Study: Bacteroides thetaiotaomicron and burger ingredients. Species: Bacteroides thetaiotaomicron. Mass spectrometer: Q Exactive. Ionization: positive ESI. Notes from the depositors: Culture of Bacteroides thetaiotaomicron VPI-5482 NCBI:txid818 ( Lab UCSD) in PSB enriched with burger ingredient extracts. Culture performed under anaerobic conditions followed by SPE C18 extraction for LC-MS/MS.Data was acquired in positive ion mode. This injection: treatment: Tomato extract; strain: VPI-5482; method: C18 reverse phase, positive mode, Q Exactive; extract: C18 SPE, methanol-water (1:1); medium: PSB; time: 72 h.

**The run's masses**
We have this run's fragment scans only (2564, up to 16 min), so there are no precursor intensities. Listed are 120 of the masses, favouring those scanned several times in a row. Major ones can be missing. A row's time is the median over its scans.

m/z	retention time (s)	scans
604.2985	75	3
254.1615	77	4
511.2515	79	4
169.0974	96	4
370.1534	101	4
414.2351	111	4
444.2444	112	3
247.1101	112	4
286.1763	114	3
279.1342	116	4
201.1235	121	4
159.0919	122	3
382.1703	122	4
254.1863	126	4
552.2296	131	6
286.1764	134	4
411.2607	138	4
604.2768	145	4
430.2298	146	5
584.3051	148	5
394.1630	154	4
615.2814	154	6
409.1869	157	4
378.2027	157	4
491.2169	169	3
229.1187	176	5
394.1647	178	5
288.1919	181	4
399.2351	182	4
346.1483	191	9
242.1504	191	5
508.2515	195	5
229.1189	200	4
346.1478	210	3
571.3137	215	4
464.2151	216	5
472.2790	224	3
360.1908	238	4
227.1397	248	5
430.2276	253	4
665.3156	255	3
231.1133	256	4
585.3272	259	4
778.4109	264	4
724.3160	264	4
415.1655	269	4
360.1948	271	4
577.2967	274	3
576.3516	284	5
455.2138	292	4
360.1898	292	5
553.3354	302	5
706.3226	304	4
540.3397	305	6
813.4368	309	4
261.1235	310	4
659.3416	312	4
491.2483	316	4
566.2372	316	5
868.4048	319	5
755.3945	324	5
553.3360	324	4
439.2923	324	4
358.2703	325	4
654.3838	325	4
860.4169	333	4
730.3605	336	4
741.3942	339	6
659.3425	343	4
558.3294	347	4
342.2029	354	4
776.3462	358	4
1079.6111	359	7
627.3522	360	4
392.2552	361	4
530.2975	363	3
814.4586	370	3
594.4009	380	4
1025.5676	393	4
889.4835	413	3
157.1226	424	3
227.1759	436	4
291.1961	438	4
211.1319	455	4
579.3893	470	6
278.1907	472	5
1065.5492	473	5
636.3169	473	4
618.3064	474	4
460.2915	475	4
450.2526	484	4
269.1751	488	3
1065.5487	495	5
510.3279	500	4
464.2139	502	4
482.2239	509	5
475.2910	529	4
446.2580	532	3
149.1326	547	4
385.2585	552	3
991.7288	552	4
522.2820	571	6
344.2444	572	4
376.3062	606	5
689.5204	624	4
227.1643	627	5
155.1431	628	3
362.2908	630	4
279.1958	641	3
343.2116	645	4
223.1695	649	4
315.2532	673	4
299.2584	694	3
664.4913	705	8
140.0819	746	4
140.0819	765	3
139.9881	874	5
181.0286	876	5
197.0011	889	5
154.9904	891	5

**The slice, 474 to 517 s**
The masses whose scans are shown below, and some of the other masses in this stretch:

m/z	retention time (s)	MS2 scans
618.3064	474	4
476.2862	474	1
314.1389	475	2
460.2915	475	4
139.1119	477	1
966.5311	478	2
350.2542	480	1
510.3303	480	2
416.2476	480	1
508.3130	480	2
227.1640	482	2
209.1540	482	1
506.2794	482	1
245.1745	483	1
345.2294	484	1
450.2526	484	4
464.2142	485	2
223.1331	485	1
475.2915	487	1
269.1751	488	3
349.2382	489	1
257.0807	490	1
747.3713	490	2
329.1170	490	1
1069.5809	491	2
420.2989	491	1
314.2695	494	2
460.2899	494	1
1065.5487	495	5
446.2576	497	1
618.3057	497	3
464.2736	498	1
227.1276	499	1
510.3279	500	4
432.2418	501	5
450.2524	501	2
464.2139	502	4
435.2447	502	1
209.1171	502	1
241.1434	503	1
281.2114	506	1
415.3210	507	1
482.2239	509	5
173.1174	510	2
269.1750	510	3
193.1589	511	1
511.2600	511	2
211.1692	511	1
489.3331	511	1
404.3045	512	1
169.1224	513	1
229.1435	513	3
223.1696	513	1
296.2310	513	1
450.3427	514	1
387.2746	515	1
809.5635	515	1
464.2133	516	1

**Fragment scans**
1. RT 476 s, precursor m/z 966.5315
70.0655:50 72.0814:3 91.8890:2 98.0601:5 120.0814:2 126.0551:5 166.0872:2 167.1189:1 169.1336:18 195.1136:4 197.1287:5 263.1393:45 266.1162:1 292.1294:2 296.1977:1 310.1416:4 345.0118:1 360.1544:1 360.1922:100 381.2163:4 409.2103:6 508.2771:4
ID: C48H72N9O12+; most likely C48H71N9O12 as [M+H]+. No structure assigned. Estimated probability 0.75.
Assigned peaks:
  m/z 263.1393 C14H19N2O3+
  m/z 197.1287 C10H17N2O2+
  m/z 169.1336 C9H17N2O+
  m/z 126.0551 C6H8NO2+
  m/z 98.0601 C5H8NO+
  m/z 70.0655 C4H8N+

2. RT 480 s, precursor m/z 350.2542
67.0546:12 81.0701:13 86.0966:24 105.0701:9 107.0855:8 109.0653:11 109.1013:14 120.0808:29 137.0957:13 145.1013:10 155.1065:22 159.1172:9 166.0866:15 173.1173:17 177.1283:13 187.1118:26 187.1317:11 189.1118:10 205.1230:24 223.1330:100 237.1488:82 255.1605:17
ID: Fragments with one fitting formula: 173.1173 C9H17O3+, 145.1013 C11H13+, 120.0808 C8H10N+, 109.1013 C8H13+, 109.0653 C7H9O+, 107.0855 C8H11+, 105.0701 C8H9+, 86.0966 C5H12N+, 81.0701 C6H9+, 67.0546 C5H7+. Ranked ion formulas (unconfirmed): C17H36NO6+ 0.26.

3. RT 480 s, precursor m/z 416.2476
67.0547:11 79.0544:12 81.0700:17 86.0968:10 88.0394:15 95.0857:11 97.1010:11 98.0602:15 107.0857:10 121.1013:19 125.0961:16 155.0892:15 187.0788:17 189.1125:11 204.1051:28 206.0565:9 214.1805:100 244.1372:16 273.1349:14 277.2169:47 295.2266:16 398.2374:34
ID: Best ion formula, uncertain: C21H38NO5S+. Estimated probability 0.71.
Assigned peaks:
  m/z 398.2374 C21H36NO4S+ loss of H2O
  m/z 295.2266 C18H31O3+ loss of C3H7NO2S
  m/z 277.2169 C18H29O2+ loss of C3H9NO3S
  m/z 244.1372 C12H22NO2S+ loss of C9H16O3
  m/z 214.1805 C12H24NO2+
  m/z 204.1051 C9H18NO2S+
  m/z 189.1125 C9H17O4+
  m/z 187.0788 C9H15O2S+
  m/z 155.0892 C9H15S+
  m/z 125.0961 C8H13O+
  m/z 121.1013 C9H13+
  m/z 107.0857 C8H11+
  m/z 98.0602 C5H8NO+
  m/z 97.1010 C7H13+
  m/z 95.0857 C7H11+
  m/z 88.0394 C3H6NO2+
  m/z 86.0968 C5H12N+
  m/z 81.0700 C6H9+
  m/z 79.0544 C6H7+
  m/z 67.0547 C5H7+

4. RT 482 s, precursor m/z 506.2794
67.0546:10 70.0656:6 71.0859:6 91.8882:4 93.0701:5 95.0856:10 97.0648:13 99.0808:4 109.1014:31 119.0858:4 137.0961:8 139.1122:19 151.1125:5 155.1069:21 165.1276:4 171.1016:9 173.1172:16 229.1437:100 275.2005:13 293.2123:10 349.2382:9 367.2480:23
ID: Ranked ion formulas (unconfirmed): C24H44NO8S+ 0.66. Under C24H44NO8S+: assigned product ions: 367.2480 C21H35O5+, 349.2382 C21H33O4+, 293.2123 C18H29O3+, 275.2005 C18H27O2+, 229.1437 C12H21O4+, 173.1172 C9H17O3+, 171.1016 C9H15O3+, 165.1276 C11H17O+, 155.1069 C9H15O2+, 151.1125 C10H15O+, 139.1122 C9H15O+, 137.0961 C9H13O+, 119.0858 C9H11+, 109.1014 C8H13+, 99.0808 C6H11O+, 97.0648 C6H9O+, 95.0856 C7H11+, 93.0701 C7H9+, 71.0859 C5H11+, 67.0546 C5H7+.

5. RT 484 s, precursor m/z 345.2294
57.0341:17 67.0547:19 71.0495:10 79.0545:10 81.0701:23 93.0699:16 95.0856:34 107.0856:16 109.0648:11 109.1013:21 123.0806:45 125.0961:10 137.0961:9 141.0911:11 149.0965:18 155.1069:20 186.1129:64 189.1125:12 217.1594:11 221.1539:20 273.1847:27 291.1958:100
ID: Fragments with one fitting formula: 155.1069 C9H15O2+, 141.0911 C8H13O2+, 137.0961 C9H13O+, 125.0961 C8H13O+, 123.0806 C8H11O+, 109.1013 C8H13+, 109.0648 C7H9O+, 107.0856 C8H11+, 95.0856 C7H11+, 93.0699 C7H9+, 81.0701 C6H9+, 79.0545 C6H7+, 71.0495 C4H7O+, 67.0547 C5H7+, 57.0341 C3H5O+.

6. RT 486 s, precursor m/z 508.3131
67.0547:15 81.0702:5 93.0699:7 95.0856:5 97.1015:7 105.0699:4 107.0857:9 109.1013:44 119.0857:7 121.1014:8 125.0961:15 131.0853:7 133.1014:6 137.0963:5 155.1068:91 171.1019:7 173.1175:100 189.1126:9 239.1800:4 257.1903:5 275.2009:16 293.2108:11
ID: Best ion formula, uncertain: C24H46NO10+. Estimated probability 0.78.
Assigned peaks:
  m/z 275.2009 C18H27O2+
  m/z 257.1903 C18H25O+
  m/z 239.1800 C18H23+
  m/z 189.1126 C9H17O4+
  m/z 173.1175 C9H17O3+
  m/z 171.1019 C9H15O3+
  m/z 155.1068 C9H15O2+
  m/z 137.0963 C9H13O+
  m/z 133.1014 C10H13+
  m/z 131.0853 C10H11+
  m/z 125.0961 C8H13O+
  m/z 121.1014 C9H13+
  m/z 119.0857 C9H11+
  m/z 109.1013 C8H13+
  m/z 107.0857 C8H11+
  m/z 97.1015 C7H13+
  m/z 95.0856 C7H11+
  m/z 93.0699 C7H9+
  m/z 81.0702 C6H9+
  m/z 67.0547 C5H7+

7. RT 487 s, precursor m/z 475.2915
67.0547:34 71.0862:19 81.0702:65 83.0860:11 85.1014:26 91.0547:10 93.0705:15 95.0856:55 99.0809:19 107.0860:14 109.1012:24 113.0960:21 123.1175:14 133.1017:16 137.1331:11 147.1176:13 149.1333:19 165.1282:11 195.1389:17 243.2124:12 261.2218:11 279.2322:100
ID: Ranked ion formulas (unconfirmed): C24H43O9+ 0.56. Top candidate: [M+H]+ of C24H42O9. Under C24H43O9+: peaks explained: 279.2322 C18H31O2+, 261.2218 C18H29O+, 195.1389 C12H19O2+, 165.1282 C11H17O+, 149.1333 C11H17+, 147.1176 C11H15+, 137.1331 C10H17+, 133.1017 C10H13+, 123.1175 C9H15+, 113.0960 C7H13O+, 109.1012 C8H13+, 107.0860 C8H11+, 99.0809 C6H11O+, 95.0856 C7H11+, 93.0705 C7H9+, 91.0547 C7H7+, 85.1014 C6H13+, 83.0860 C6H11+, 81.0702 C6H9+, 71.0862 C5H11+, 67.0547 C5H7+.

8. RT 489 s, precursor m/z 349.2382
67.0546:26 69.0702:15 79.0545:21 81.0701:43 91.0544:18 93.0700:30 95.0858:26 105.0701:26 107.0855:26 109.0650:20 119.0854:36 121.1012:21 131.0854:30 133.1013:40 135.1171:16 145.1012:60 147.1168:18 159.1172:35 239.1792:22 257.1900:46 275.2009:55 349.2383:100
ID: The ion is C21H33O4+. Estimated probability 1.00.
Assigned peaks:
  m/z 349.2383 C21H33O4+ precursor
  m/z 275.2009 C18H27O2+ loss of C3H6O2
  m/z 257.1900 C18H25O+ loss of C3H8O3
  m/z 239.1792 C18H23+
  m/z 159.1172 C12H15+ loss of C9H18O4
  m/z 147.1168 C11H15+
  m/z 145.1012 C11H13+
  m/z 135.1171 C10H15+
  m/z 133.1013 C10H13+
  m/z 131.0854 C10H11+
  m/z 121.1012 C9H13+
  m/z 119.0854 C9H11+
  m/z 109.0650 C7H9O+
  m/z 107.0855 C8H11+
  m/z 105.0701 C8H9+
  m/z 95.0858 C7H11+
  m/z 93.0700 C7H9+
  m/z 91.0544 C7H7+
  m/z 81.0701 C6H9+
  m/z 79.0545 C6H7+
  m/z 69.0702 C5H9+
  m/z 67.0546 C5H7+

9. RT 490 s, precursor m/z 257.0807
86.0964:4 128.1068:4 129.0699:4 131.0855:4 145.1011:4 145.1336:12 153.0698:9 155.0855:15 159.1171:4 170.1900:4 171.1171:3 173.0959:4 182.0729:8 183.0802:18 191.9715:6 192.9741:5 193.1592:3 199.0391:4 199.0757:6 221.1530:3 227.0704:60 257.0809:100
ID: Ion C15H13O4+; neutral C15H12O4, RDBE 10; structure open.
Assigned peaks:
  m/z 257.0809 C15H13O4+ precursor
  m/z 227.0704 C14H11O3+ loss of CH2O
  m/z 199.0757 C13H11O2+ loss of C2H2O2
  m/z 199.0391 C12H7O3+ loss of C3H6O
  m/z 183.0802 C13H11O+ loss of C2H2O3
  m/z 182.0729 C13H10O+•
  m/z 173.0959 C12H13O+ loss of C3O3
  m/z 155.0855 C12H11+ loss of C3H2O4
  m/z 153.0698 C12H9+ loss of C3H4O4
  m/z 129.0699 C10H9+ loss of C5H4O4

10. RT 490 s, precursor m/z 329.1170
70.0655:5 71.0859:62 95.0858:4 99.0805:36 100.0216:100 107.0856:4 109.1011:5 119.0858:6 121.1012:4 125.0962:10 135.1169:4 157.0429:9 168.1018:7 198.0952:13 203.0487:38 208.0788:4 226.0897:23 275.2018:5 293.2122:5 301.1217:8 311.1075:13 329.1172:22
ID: C14H21N2O5S+; most likely C14H20N2O5S as [M+H]+. No structure assigned. Estimated probability 0.78.
Assigned peaks:
  m/z 329.1172 C14H21N2O5S+ precursor
  m/z 311.1075 C14H19N2O4S+ loss of H2O
  m/z 301.1217 C13H21N2O4S+ loss of CO
  m/z 226.0897 C11H16NO2S+ loss of C3H5NO3
  m/z 203.0487 C7H11N2O3S+ loss of C7H10O2
  m/z 198.0952 C10H16NOS+ loss of C4H5NO4
  m/z 168.1018 C9H14NO2+ loss of C5H7NO3S
  m/z 157.0429 C6H9N2OS+ loss of C8H12O4
  m/z 125.0962 C8H13O+
  m/z 121.1012 C9H13+
  m/z 119.0858 C9H11+
  m/z 109.1011 C8H13+
  m/z 107.0856 C8H11+
  m/z 100.0216 C4H6NS+
  m/z 99.0805 C6H11O+
  m/z 71.0859 C5H11+
  m/z 70.0655 C4H8N+

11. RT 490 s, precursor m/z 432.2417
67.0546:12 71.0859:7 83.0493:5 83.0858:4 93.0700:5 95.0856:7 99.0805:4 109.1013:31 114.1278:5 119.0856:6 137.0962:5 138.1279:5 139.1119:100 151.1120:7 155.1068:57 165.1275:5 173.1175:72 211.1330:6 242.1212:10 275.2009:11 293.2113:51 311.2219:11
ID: Best ion formula, uncertain: C21H38NO6S+. This ion alone may not settle the call. Estimated probability 0.84.
Assigned peaks:
  m/z 311.2219 C18H31O4+ loss of C3H7NO2S
  m/z 293.2113 C18H29O3+ loss of C3H9NO3S
  m/z 275.2009 C18H27O2+
  m/z 242.1212 C12H20NO2S+ loss of C9H18O4
  m/z 211.1330 C12H19O3+
  m/z 173.1175 C9H17O3+
  m/z 165.1275 C11H17O+
  m/z 155.1068 C9H15O2+
  m/z 151.1120 C10H15O+
  m/z 139.1119 C9H15O+
  m/z 138.1279 C9H16N+
  m/z 137.0962 C9H13O+
  m/z 119.0856 C9H11+
  m/z 114.1278 C7H16N+
  m/z 109.1013 C8H13+
  m/z 99.0805 C6H11O+
  m/z 95.0856 C7H11+
  m/z 93.0700 C7H9+
  m/z 83.0858 C6H11+
  m/z 83.0493 C5H7O+
  m/z 71.0859 C5H11+
  m/z 67.0546 C5H7+

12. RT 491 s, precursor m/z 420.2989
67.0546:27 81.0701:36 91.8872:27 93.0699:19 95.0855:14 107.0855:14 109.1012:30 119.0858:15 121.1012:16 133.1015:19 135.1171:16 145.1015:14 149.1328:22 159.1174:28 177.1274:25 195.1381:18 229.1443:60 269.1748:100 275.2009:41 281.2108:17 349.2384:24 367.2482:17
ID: Fragments with one fitting formula: 159.1174 C12H15+, 149.1328 C11H17+, 145.1015 C11H13+, 135.1171 C10H15+, 133.1015 C10H13+, 121.1012 C9H13+, 119.0858 C9H11+, 109.1012 C8H13+, 107.0855 C8H11+, 95.0855 C7H11+, 93.0699 C7H9+, 81.0701 C6H9+, 67.0546 C5H7+.

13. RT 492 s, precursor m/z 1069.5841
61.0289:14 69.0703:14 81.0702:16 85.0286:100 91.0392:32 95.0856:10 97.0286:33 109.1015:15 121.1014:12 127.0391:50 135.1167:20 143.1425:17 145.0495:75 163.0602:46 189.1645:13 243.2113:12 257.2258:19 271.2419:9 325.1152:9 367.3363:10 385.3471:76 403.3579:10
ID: The ion is C51H89O23+. Estimated probability 0.99.
Assigned peaks:
  m/z 403.3579 C27H47O2+
  m/z 385.3471 C27H45O+
  m/z 367.3363 C27H43+
  m/z 271.2419 C20H31+
  m/z 257.2258 C19H29+
  m/z 243.2113 C18H27+
  m/z 189.1645 C14H21+
  m/z 163.0602 C6H11O5+
  m/z 145.0495 C6H9O4+
  m/z 143.1425 C9H19O+
  m/z 135.1167 C10H15+
  m/z 127.0391 C6H7O3+
  m/z 121.1014 C9H13+
  m/z 109.1015 C8H13+
  m/z 97.0286 C5H5O2+
  m/z 95.0856 C7H11+
  m/z 91.0392 C3H7O3+
  m/z 85.0286 C4H5O2+
  m/z 81.0702 C6H9+
  m/z 69.0703 C5H9+
  m/z 61.0289 C2H5O2+

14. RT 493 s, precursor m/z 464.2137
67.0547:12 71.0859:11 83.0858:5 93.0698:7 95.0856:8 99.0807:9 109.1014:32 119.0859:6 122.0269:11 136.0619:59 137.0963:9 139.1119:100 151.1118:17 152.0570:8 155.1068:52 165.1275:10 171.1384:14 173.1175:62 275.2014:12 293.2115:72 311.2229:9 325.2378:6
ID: Fragments with one fitting formula: 173.1175 C9H17O3+, 171.1384 C10H19O2+, 165.1275 C11H17O+, 155.1068 C9H15O2+, 151.1118 C10H15O+, 139.1119 C9H15O+, 137.0963 C9H13O+, 136.0619 C5H6N5+, 119.0859 C9H11+, 109.1014 C8H13+, 99.0807 C6H11O+, 95.0856 C7H11+, 93.0698 C7H9+, 83.0858 C6H11+, 71.0859 C5H11+, 67.0547 C5H7+. Ranked ion formulas (unconfirmed): C21H30N5O7+ 0.16.

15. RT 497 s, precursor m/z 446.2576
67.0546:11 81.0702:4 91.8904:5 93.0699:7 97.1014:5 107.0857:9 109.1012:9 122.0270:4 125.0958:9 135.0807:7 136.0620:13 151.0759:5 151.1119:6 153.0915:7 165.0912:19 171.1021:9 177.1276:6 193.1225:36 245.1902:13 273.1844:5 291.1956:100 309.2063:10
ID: Ranked ion formulas (unconfirmed): C22H40NO6S+ 0.61. Under C22H40NO6S+: fragments: 309.2063 C18H29O4+, 291.1956 C18H27O3+, 245.1902 C17H25O+, 193.1225 C12H17O2+, 177.1276 C12H17O+, 171.1021 C9H15O3+, 165.0912 C10H13O2+, 153.0915 C9H13O2+, 151.1119 C10H15O+, 151.0759 C9H11O2+, 135.0807 C9H11O+, 125.0958 C8H13O+, 122.0270 C3H8NO2S+, 109.1012 C8H13+, 107.0857 C8H11+, 97.1014 C7H13+, 93.0699 C7H9+, 81.0702 C6H9+, 67.0546 C5H7+.

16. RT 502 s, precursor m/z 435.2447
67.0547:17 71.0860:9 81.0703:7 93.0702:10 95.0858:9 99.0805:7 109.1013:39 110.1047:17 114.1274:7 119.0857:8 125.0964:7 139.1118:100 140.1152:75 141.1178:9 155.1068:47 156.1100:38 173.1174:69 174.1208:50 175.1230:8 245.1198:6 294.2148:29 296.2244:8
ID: Fragments with one fitting formula: 173.1174 C9H17O3+, 155.1068 C9H15O2+, 139.1118 C9H15O+, 125.0964 C8H13O+, 119.0857 C9H11+, 114.1274 C7H16N+, 109.1013 C8H13+, 99.0805 C6H11O+, 95.0858 C7H11+, 93.0702 C7H9+, 81.0703 C6H9+, 71.0860 C5H11+, 67.0547 C5H7+.

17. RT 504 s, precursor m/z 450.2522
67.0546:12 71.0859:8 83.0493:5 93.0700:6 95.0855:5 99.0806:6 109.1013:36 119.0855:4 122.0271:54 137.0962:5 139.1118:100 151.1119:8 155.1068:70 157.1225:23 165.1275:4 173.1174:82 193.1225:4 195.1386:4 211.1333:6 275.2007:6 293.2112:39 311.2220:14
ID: C21H40NO7S+; most likely C21H39NO7S as [M+H]+. No structure assigned. Estimated probability 0.88.
Assigned peaks:
  m/z 311.2220 C18H31O4+ loss of C3H9NO3S
  m/z 293.2112 C18H29O3+
  m/z 275.2007 C18H27O2+
  m/z 211.1333 C12H19O3+
  m/z 195.1386 C12H19O2+
  m/z 193.1225 C12H17O2+
  m/z 173.1174 C9H17O3+
  m/z 165.1275 C11H17O+
  m/z 157.1225 C9H17O2+
  m/z 155.1068 C9H15O2+
  m/z 151.1119 C10H15O+
  m/z 139.1118 C9H15O+
  m/z 137.0962 C9H13O+
  m/z 122.0271 C3H8NO2S+
  m/z 119.0855 C9H11+
  m/z 109.1013 C8H13+
  m/z 99.0806 C6H11O+
  m/z 95.0855 C7H11+
  m/z 93.0700 C7H9+
  m/z 83.0493 C5H7O+
  m/z 71.0859 C5H11+
  m/z 67.0546 C5H7+

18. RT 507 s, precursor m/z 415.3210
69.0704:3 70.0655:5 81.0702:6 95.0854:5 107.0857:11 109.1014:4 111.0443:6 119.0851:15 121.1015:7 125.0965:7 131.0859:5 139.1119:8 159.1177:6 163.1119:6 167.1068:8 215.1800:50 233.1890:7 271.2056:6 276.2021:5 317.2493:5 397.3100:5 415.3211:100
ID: The ion is C27H43O3+. Estimated probability 1.00.
Assigned peaks:
  m/z 415.3211 C27H43O3+ precursor
  m/z 397.3100 C27H41O2+ loss of H2O
  m/z 271.2056 C19H27O+ loss of C8H16O2
  m/z 215.1800 C16H23+
  m/z 167.1068 C10H15O2+
  m/z 163.1119 C11H15O+
  m/z 159.1177 C12H15+
  m/z 139.1119 C9H15O+
  m/z 131.0859 C10H11+
  m/z 125.0965 C8H13O+
  m/z 121.1015 C9H13+
  m/z 119.0851 C9H11+
  m/z 111.0443 C6H7O2+
  m/z 109.1014 C8H13+
  m/z 107.0857 C8H11+
  m/z 95.0854 C7H11+
  m/z 81.0702 C6H9+
  m/z 69.0704 C5H9+

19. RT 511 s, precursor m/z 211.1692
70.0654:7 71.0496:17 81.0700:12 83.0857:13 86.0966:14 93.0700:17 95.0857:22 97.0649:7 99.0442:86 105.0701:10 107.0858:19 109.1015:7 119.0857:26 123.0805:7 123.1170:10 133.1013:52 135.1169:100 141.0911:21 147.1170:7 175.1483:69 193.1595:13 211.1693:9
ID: Precursor loses H2O to 193.1595, 2 H2O to 175.1483. Fragments with one fitting formula: 141.0911 C8H13O2+, 135.1169 C10H15+, 123.1170 C9H15+, 123.0805 C8H11O+, 109.1015 C8H13+, 107.0858 C8H11+, 99.0442 C5H7O2+, 97.0649 C6H9O+, 95.0857 C7H11+, 93.0700 C7H9+, 83.0857 C6H11+, 81.0700 C6H9+, 71.0496 C4H7O+.

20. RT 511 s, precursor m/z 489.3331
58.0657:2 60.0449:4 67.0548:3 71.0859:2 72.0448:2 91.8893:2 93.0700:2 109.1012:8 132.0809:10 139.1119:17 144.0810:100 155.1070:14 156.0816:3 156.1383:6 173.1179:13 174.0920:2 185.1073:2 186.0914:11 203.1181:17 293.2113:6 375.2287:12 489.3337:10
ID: C28H45N2O5+; most likely C28H44N2O5 as [M+H]+. No structure assigned. Estimated probability 0.73.
Assigned peaks:
  m/z 489.3337 C28H45N2O5+ precursor
  m/z 375.2287 C21H31N2O4+ loss of C7H14O
  m/z 293.2113 C18H29O3+ loss of C10H16N2O2
  m/z 203.1181 C12H15N2O+
  m/z 186.0914 C12H12NO+
  m/z 173.1179 C9H17O3+
  m/z 156.1383 C9H18NO+
  m/z 155.1070 C9H15O2+
  m/z 144.0810 C10H10N+
  m/z 139.1119 C9H15O+
  m/z 132.0809 C9H10N+
  m/z 109.1012 C8H13+

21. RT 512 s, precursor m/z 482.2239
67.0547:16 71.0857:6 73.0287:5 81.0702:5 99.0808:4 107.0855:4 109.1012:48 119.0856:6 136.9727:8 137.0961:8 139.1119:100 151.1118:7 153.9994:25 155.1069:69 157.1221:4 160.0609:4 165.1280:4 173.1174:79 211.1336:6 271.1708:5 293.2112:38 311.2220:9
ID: Fragments with one fitting formula: 173.1174 C9H17O3+, 155.1069 C9H15O2+, 151.1118 C10H15O+, 139.1119 C9H15O+, 137.0961 C9H13O+, 119.0856 C9H11+, 109.1012 C8H13+, 71.0857 C5H11+, 67.0547 C5H7+.

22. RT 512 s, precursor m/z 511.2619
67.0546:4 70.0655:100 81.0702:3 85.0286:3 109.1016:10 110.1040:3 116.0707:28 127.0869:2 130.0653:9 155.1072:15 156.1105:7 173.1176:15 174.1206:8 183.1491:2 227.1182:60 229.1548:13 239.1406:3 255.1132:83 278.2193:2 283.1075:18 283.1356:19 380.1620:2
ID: Fragments with one fitting formula: 173.1176 C9H17O3+, 155.1072 C9H15O2+, 130.0653 C9H8N+, 116.0707 C5H10NO2+, 109.1016 C8H13+, 70.0655 C4H8N+.

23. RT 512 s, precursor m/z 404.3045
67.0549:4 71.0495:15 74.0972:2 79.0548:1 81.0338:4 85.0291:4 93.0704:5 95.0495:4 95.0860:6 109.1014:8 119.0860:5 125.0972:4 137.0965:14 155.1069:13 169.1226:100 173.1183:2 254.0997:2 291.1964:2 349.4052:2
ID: Fragments with one fitting formula: 169.1226 C10H17O2+, 155.1069 C9H15O2+, 137.0965 C9H13O+, 119.0860 C9H11+, 109.1014 C8H13+, 95.0860 C7H11+, 71.0495 C4H7O+.

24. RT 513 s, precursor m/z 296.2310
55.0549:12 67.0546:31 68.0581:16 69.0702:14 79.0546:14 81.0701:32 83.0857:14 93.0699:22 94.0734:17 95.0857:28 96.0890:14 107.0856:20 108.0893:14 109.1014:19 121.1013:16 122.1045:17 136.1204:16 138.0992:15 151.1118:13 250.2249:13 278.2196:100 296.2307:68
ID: The ion is C18H31O3+. Estimated probability 0.98. Class: Fatty Acyls. What was isolated is the M+1 isotope of that ion.

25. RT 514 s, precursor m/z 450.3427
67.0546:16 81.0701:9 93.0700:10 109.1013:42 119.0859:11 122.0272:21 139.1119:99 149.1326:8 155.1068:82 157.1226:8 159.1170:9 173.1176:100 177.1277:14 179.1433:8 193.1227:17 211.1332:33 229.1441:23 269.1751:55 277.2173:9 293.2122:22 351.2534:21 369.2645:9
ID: Best ion formula, uncertain: C23H48NO7+. Estimated probability 0.50.
Assigned peaks:
  m/z 369.2645 C21H37O5+
  m/z 351.2534 C21H35O4+
  m/z 229.1441 C12H21O4+
  m/z 211.1332 C12H19O3+
  m/z 193.1227 C12H17O2+
  m/z 179.1433 C12H19O+
  m/z 177.1277 C12H17O+
  m/z 173.1176 C9H17O3+
  m/z 159.1170 C12H15+
  m/z 157.1226 C9H17O2+
  m/z 155.1068 C9H15O2+
  m/z 149.1326 C11H17+
  m/z 139.1119 C9H15O+
  m/z 119.0859 C9H11+
  m/z 109.1013 C8H13+
  m/z 93.0700 C7H9+
  m/z 81.0701 C6H9+
  m/z 67.0546 C5H7+

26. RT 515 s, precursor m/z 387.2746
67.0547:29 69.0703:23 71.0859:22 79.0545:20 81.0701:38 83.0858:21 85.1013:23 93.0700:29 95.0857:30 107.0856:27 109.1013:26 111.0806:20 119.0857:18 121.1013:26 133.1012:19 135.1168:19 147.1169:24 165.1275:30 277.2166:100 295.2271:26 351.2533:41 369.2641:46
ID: C21H39O6+; most likely C21H38O6 as [M+H]+. No structure assigned. Estimated probability 0.77.
Assigned peaks:
  m/z 369.2641 C21H37O5+ loss of H2O
  m/z 351.2533 C21H35O4+ loss of 2 H2O
  m/z 295.2271 C18H31O3+ loss of C3H8O3
  m/z 277.2166 C18H29O2+
  m/z 165.1275 C11H17O+
  m/z 147.1169 C11H15+
  m/z 135.1168 C10H15+
  m/z 133.1012 C10H13+
  m/z 121.1013 C9H13+
  m/z 119.0857 C9H11+
  m/z 111.0806 C7H11O+
  m/z 109.1013 C8H13+
  m/z 107.0856 C8H11+
  m/z 95.0857 C7H11+
  m/z 93.0700 C7H9+
  m/z 85.1013 C6H13+
  m/z 83.0858 C6H11+
  m/z 81.0701 C6H9+
  m/z 79.0545 C6H7+
  m/z 71.0859 C5H11+
  m/z 69.0703 C5H9+
  m/z 67.0547 C5H7+

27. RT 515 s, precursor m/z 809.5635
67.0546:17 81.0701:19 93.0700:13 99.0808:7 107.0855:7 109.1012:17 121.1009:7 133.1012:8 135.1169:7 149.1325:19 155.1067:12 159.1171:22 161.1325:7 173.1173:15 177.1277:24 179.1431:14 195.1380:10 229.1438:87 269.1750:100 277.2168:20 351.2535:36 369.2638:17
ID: C42H81O14+; most likely C21H40O7 as [2M+H]+. No structure assigned. This ion alone may not settle the call. Estimated probability 0.77.
Assigned peaks:
  m/z 369.2638 C21H37O5+
  m/z 351.2535 C21H35O4+
  m/z 277.2168 C18H29O2+
  m/z 269.1750 C15H25O4+
  m/z 229.1438 C12H21O4+
  m/z 195.1380 C12H19O2+
  m/z 179.1431 C12H19O+
  m/z 177.1277 C12H17O+
  m/z 173.1173 C9H17O3+
  m/z 161.1325 C12H17+
  m/z 159.1171 C12H15+
  m/z 155.1067 C9H15O2+
  m/z 149.1325 C11H17+
  m/z 135.1169 C10H15+
  m/z 133.1012 C10H13+
  m/z 121.1009 C9H13+
  m/z 109.1012 C8H13+
  m/z 107.0855 C8H11+
  m/z 99.0808 C6H11O+
  m/z 93.0700 C7H9+
  m/z 81.0701 C6H9+
  m/z 67.0546 C5H7+

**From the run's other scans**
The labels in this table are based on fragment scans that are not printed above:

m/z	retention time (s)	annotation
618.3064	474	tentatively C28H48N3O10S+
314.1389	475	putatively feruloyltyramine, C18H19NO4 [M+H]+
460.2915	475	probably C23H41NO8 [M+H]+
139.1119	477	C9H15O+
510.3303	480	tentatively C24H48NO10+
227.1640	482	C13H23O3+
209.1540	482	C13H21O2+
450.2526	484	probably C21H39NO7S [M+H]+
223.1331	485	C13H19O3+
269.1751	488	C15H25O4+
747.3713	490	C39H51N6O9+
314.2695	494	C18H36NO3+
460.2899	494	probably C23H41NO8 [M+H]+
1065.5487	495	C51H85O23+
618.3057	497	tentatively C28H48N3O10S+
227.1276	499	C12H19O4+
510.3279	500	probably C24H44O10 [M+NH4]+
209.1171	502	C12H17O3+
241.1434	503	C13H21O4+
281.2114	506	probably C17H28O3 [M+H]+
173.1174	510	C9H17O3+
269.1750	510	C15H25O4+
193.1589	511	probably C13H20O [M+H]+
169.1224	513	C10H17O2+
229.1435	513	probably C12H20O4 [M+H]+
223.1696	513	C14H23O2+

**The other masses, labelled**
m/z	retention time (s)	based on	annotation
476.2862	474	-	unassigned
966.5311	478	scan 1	probably C48H71N9O12 [M+H]+
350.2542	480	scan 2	unassigned
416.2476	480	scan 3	tentatively C21H38NO5S+
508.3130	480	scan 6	tentatively C24H46NO10+
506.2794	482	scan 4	unassigned
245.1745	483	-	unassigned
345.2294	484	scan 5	unassigned
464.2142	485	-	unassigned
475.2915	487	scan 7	unassigned
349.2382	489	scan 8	C21H33O4+
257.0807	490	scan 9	C15H13O4+
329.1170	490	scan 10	probably C14H20N2O5S [M+H]+
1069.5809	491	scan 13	C51H89O23+
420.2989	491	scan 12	unassigned
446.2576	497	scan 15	unassigned
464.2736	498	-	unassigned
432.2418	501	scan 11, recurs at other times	tentatively C21H38NO6S+ (perhaps background, or a peak's tail)
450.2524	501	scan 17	probably C21H39NO7S [M+H]+
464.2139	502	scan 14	unassigned
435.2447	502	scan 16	unassigned
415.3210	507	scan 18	C27H43O3+
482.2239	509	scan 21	unassigned
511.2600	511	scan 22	unassigned
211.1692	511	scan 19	unassigned
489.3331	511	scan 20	probably C28H44N2O5 [M+H]+
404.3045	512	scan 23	unassigned
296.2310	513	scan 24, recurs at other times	perhaps an isotope peak of C18H31O3+ (perhaps background, or a peak's tail)
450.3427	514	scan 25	tentatively C23H48NO7+
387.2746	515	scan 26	probably C21H38O6 [M+H]+
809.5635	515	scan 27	probably C21H40O7 [2M+H]+
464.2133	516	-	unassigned